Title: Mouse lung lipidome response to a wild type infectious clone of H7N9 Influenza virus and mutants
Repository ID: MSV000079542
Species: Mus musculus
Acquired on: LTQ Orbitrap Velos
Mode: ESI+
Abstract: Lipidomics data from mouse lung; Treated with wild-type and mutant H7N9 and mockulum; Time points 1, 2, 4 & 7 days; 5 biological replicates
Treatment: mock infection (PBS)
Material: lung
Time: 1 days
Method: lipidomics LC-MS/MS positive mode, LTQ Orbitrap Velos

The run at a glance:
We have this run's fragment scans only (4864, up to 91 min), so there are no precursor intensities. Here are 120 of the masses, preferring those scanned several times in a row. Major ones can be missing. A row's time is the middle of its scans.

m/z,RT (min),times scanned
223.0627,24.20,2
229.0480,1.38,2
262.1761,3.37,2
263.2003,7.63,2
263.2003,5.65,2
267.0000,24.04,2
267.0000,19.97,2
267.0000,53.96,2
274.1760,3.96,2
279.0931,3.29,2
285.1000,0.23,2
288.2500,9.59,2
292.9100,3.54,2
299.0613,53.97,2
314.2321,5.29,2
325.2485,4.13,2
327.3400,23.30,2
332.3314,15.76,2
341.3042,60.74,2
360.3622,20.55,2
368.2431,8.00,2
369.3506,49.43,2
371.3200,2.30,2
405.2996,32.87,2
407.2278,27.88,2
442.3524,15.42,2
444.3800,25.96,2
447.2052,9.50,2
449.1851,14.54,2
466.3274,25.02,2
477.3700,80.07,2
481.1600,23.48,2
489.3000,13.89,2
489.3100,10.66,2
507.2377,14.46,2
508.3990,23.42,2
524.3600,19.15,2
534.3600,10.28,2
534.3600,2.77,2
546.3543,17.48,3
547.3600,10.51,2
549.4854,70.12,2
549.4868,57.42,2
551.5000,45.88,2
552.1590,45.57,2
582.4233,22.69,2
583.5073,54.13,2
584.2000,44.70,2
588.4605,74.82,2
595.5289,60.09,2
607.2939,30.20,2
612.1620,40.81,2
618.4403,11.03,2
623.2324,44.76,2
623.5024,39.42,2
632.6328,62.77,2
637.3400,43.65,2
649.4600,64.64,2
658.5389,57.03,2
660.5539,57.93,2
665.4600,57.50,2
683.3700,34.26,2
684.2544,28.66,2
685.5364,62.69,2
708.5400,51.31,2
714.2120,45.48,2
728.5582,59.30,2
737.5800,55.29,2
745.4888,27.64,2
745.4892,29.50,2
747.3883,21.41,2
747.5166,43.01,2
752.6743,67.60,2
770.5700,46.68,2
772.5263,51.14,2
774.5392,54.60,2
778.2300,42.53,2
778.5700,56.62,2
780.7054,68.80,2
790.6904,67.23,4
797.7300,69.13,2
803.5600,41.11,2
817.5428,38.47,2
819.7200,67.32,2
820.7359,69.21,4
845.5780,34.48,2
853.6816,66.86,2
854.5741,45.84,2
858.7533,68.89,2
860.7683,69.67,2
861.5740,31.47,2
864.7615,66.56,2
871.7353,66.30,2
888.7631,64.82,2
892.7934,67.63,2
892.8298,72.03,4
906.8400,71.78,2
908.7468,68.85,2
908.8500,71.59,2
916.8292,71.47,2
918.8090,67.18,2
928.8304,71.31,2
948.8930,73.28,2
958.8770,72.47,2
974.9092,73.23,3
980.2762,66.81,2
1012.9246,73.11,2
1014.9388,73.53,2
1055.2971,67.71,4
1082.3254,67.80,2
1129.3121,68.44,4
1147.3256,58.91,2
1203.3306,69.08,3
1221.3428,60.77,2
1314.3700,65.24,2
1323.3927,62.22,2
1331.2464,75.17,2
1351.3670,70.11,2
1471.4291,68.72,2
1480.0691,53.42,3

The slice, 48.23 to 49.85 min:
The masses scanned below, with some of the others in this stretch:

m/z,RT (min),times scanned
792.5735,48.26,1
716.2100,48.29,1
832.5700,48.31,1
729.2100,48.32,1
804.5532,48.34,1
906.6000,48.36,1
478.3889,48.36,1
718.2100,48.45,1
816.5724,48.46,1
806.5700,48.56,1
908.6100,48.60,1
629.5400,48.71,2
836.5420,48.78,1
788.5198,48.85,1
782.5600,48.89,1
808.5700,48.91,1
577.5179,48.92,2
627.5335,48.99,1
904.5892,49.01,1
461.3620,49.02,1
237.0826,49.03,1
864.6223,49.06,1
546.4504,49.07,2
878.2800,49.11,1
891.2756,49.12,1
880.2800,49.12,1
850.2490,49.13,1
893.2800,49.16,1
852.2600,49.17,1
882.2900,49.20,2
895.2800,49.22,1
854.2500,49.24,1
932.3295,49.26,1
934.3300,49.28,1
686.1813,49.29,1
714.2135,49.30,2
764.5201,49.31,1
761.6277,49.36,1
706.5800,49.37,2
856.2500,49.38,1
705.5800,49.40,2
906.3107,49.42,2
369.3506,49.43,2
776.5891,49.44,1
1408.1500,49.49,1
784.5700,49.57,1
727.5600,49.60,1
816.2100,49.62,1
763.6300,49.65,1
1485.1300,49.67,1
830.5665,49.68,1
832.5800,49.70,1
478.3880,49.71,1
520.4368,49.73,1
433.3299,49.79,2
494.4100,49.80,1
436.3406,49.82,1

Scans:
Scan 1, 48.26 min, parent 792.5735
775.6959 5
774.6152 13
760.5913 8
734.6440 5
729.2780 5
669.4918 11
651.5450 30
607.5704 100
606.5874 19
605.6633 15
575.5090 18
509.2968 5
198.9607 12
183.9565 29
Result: PS 36:0, C42H82NO10P, [M+H]+; phosphatidylserine by its class-specific fragments.
Fragment ions: 651.5450: C40H76O4P+

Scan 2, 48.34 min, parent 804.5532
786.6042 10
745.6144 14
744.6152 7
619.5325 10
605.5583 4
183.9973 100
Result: Best ion formula, uncertain: C46H79NO8P+. This scan alone may not settle the call. Some main peaks are unassigned, so the spectrum may be mixed.

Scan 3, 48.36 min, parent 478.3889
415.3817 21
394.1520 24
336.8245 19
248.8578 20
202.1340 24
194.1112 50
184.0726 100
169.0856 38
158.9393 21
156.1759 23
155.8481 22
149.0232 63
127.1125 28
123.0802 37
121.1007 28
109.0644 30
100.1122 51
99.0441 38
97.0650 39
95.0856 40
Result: By mass alone: 127.1125 C8H15O+, 121.1007 C9H13+, 100.1122 C6H14N+, 99.0441 C5H7O2+, 97.0650 C6H9O+, 95.0856 C7H11+.

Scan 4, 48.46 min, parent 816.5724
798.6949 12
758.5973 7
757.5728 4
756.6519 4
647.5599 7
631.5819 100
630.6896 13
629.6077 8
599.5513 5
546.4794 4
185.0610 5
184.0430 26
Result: Likely the lipid PS 38:2 (C44H82NO10P, [M+H]+). This scan alone may not settle the call.
Fragment ions: 757.5728: C43H82O8P+ | 647.5599: C41H75O5+ | 599.5513: C37H76O3P+

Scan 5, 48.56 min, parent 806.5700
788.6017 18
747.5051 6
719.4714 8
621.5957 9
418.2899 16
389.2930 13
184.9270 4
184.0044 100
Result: Best ion formula, uncertain: C46H81NO8P+. This scan alone may not settle the call.

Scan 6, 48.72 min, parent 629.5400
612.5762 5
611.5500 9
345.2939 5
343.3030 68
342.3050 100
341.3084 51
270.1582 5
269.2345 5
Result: Best ion formula, uncertain: C41H71O4+. The selected precursor is its M+2 isotope peak.

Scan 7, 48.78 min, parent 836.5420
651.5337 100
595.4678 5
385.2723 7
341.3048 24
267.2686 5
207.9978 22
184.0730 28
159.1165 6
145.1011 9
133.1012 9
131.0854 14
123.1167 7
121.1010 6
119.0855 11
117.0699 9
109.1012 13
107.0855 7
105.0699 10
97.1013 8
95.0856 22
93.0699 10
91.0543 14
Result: A weak lead: PS 40:6, C46H78NO10P, [M+H]+.
Fragment ions: 595.4678: C32H68O7P+ | 341.3048: C21H41O3+ | 267.2686: C18H35O+ | 184.0730: C5H15NO4P+ | 159.1165: C12H15+ | 145.1011: C11H13+ | 133.1012: C10H13+ | 131.0854: C10H11+ | 123.1167: C9H15+ | 121.1010: C9H13+ | 119.0855: C9H11+ | 117.0699: C9H9+ | 109.1012: C8H13+ | 107.0855: C8H11+ | 105.0699: C8H9+ | 97.1013: C7H13+ | 95.0856: C7H11+ | 93.0699: C7H9+ | 91.0543: C7H7+

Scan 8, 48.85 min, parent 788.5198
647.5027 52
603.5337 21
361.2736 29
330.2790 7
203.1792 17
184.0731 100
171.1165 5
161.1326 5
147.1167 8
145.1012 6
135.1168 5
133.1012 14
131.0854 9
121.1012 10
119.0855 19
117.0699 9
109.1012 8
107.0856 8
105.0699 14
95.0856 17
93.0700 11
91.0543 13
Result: Composition C45H75NO8P+; not identified further. Class: Glycerophospholipids.
Fragment ions: 647.5027: C43H67O4+ | 603.5337: C39H71O4+ | 361.2736: C23H37O3+ | 330.2790: C22H36NO+ | 203.1792: C15H23+ | 184.0731: C5H15NO4P+ | 171.1165: C13H15+ | 161.1326: C12H17+ | 147.1167: C11H15+ | 145.1012: C11H13+ | 135.1168: C10H15+ | 133.1012: C10H13+ | 131.0854: C10H11+ | 121.1012: C9H13+ | 119.0855: C9H11+ | 117.0699: C9H9+ | 109.1012: C8H13+ | 107.0856: C8H11+ | 105.0699: C8H9+ | 95.0856: C7H11+ | 93.0700: C7H9+ | 91.0543: C7H7+

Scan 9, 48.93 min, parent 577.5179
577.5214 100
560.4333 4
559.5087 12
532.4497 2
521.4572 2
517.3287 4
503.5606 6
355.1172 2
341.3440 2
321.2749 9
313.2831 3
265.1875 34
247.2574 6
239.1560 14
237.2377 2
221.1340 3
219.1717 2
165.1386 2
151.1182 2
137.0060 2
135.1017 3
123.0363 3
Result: Composition C37H69O4+; not identified further. This scan alone may not settle the call.

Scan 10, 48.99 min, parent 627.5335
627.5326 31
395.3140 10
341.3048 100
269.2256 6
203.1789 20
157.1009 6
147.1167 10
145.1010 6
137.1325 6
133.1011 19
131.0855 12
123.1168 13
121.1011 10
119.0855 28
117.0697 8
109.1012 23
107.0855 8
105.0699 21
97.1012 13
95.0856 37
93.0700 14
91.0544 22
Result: Best ion formula, uncertain: C41H71O4+.
Fragment ions: 627.5326: C41H71O4+ precursor | 395.3140: C24H43O4+ | 341.3048: C21H41O3+ | 269.2256: C20H29+ | 203.1789: C15H23+ | 157.1009: C12H13+ | 147.1167: C11H15+ | 145.1010: C11H13+ | 137.1325: C10H17+ | 133.1011: C10H13+ | 131.0855: C10H11+ | 123.1168: C9H15+ | 121.1011: C9H13+ | 119.0855: C9H11+ | 117.0697: C9H9+ | 109.1012: C8H13+ | 107.0855: C8H11+ | 105.0699: C8H9+ | 97.1012: C7H13+ | 95.0856: C7H11+ | 93.0700: C7H9+ | 91.0544: C7H7+

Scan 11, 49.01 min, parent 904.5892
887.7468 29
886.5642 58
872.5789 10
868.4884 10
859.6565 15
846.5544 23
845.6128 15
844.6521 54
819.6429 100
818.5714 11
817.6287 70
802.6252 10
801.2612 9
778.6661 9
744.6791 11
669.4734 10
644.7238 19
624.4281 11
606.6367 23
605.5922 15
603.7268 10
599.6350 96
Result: Best ion formula, uncertain: C47H87NO13P+.

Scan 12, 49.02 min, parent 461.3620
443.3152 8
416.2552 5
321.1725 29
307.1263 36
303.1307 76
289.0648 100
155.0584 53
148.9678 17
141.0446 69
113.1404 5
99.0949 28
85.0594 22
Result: Best ion formula, uncertain: C29H49O4+. This scan alone may not settle the call. Some main peaks are unassigned, so the spectrum may be mixed.

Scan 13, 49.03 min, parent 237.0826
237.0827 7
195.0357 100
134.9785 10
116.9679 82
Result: Likely inorganic or metal-containing ion.

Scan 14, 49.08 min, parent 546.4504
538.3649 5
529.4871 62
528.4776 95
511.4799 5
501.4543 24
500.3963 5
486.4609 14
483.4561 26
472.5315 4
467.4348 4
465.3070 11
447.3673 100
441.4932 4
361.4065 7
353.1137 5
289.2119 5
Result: Composition C34H60NO4+; not identified further. This scan alone may not settle the call.

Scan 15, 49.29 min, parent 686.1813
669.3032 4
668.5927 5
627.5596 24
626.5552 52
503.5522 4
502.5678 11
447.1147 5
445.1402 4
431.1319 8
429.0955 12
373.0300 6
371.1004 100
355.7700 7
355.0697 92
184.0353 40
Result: Likely siloxane background ion. This scan alone may not settle the call.

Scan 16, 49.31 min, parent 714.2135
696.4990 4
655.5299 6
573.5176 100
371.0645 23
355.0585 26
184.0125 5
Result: Likely siloxane background ion. This scan alone may not settle the call.

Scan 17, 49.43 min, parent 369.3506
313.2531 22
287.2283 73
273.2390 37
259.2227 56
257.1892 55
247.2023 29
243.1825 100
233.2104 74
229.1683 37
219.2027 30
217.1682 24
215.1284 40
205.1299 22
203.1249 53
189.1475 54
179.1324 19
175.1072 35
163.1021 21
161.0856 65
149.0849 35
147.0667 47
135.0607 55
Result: Composition C27H45+; not identified further. This scan alone may not settle the call. Some main peaks are unassigned, so the spectrum may be mixed.

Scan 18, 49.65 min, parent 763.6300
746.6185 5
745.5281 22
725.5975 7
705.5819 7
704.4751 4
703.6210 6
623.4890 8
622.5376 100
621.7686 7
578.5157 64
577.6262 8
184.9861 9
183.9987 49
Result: A weak lead: PC O-34:1, C42H84NO7P, [M+NH4]+.
Fragment ions: 705.5819: C40H82O7P+ | 577.6262: C40H81O+

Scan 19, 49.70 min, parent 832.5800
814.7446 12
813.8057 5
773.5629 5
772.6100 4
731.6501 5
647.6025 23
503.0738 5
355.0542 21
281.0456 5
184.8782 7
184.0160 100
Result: Best ion formula, uncertain: C48H83NO8P+. This scan alone may not settle the call.
Fragment ions: 647.6025: C45H77NO+• | 281.0456: C16H9O5+ | 184.0160: C7H7NO3P+

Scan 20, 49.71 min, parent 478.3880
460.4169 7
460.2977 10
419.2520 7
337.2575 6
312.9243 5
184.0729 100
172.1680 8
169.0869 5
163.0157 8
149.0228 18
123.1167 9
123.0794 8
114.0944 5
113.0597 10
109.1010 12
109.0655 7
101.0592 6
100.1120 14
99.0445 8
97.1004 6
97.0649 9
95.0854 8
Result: By mass alone: 123.1167 C9H15+, 113.0597 C6H9O2+, 109.1010 C8H13+, 109.0655 C7H9O+, 100.1120 C6H14N+, 99.0445 C5H7O2+, 97.1004 C7H13+, 97.0649 C6H9O+, 95.0854 C7H11+.

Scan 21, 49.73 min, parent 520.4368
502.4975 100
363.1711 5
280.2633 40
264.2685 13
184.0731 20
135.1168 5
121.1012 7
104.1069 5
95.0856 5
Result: By mass alone: 135.1168 C10H15+, 121.1012 C9H13+, 104.1069 C5H14NO+, 95.0856 C7H11+.

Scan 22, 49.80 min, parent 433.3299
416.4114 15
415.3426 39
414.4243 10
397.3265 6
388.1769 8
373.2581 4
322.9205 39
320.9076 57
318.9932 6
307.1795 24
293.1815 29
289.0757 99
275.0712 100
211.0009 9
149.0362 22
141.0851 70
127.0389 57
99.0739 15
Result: Best ion formula, uncertain: C27H45O4+. Some main peaks are unassigned, so the spectrum may be mixed.

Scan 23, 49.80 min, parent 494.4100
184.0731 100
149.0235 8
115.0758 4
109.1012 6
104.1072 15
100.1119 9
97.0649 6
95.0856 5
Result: By mass alone: 109.1012 C8H13+, 104.1072 C5H14NO+, 100.1119 C6H14N+, 97.0649 C6H9O+. Possible markers: 104.1072 (choline).

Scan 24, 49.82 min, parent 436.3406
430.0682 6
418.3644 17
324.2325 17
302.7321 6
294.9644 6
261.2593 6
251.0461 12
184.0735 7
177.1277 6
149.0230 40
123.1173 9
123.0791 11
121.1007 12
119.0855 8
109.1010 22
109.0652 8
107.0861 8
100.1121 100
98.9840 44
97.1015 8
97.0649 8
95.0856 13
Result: Best ion formula, uncertain: C26H46NO4+.
Fragment ions: 177.1277: C12H17O+ | 149.0230: C8H5O3+ | 123.1173: C9H15+ | 121.1007: C9H13+ | 119.0855: C9H11+ | 109.1010: C8H13+ | 109.0652: C7H9O+ | 107.0861: C8H11+ | 100.1121: C6H14N+ | 97.1015: C7H13+ | 97.0649: C6H9O+ | 95.0856: C7H11+
Structure candidates for C26H42O4 [M+NH4]+, most likely first: Maxacalcitol, C=C1C(=CC=C2CCCC3(C)C2CCC3C(C)OCCC(C)(C)O)CC(O)CC1O 23% | something else 77%

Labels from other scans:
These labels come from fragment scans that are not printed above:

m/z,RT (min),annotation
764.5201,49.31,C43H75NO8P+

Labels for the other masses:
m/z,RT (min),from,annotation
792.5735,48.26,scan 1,"PS 36:0, C42H82NO10P [M+H]+"
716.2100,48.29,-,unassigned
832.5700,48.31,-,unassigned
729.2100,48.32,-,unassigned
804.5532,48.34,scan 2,tentatively C46H79NO8P+ (the spectrum may be mixed)
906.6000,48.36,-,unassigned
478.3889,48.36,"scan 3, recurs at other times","unassigned (perhaps background, or a peak's tail)"
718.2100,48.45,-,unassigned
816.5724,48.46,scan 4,"likely PS 38:2, C44H82NO10P [M+H]+"
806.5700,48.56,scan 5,tentatively C46H81NO8P+
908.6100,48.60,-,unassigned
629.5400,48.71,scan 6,perhaps an isotope peak of C41H71O4+
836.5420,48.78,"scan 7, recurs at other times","tentatively PS 40:6, C46H78NO10P [M+H]+ (perhaps background, or a peak's tail)"
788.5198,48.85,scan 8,C45H75NO8P+
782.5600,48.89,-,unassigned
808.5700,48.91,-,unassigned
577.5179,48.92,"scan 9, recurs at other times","probably C37H69O4+ (perhaps background, or a peak's tail)"
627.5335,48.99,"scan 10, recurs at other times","tentatively C41H71O4+ (perhaps background, or a peak's tail)"
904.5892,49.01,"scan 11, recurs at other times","tentatively C47H87NO13P+ (perhaps background, or a peak's tail)"
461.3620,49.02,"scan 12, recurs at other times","tentatively C29H49O4+ (the spectrum may be mixed) (perhaps background, or a peak's tail)"
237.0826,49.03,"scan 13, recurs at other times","probably an inorganic or metal-containing ion (perhaps background, or a peak's tail)"
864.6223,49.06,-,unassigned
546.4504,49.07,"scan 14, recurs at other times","probably C34H60NO4+ (perhaps background, or a peak's tail)"
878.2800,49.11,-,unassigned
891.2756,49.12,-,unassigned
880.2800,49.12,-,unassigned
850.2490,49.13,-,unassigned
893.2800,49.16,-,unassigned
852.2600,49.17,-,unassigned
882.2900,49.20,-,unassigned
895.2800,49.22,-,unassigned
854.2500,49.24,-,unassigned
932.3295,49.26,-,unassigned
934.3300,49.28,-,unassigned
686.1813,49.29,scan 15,probably a siloxane background ion
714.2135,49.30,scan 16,probably a siloxane background ion
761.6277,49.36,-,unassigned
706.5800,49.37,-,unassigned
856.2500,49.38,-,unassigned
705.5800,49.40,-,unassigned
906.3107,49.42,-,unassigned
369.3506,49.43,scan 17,probably C27H45+ (the spectrum may be mixed)
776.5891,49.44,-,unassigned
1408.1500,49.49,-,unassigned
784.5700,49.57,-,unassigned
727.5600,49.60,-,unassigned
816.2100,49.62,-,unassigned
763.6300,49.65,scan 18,"tentatively PC O-34:1, C42H84NO7P [M+NH4]+"
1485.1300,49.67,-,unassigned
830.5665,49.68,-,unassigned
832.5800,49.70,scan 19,tentatively C48H83NO8P+
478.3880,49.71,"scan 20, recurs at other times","unassigned (perhaps background, or a peak's tail)"
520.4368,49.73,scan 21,unassigned
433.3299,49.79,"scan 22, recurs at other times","tentatively C27H45O4+ (the spectrum may be mixed) (perhaps background, or a peak's tail)"
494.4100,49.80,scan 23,unassigned
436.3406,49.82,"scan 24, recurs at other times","tentatively C26H46NO4+ (perhaps background, or a peak's tail)"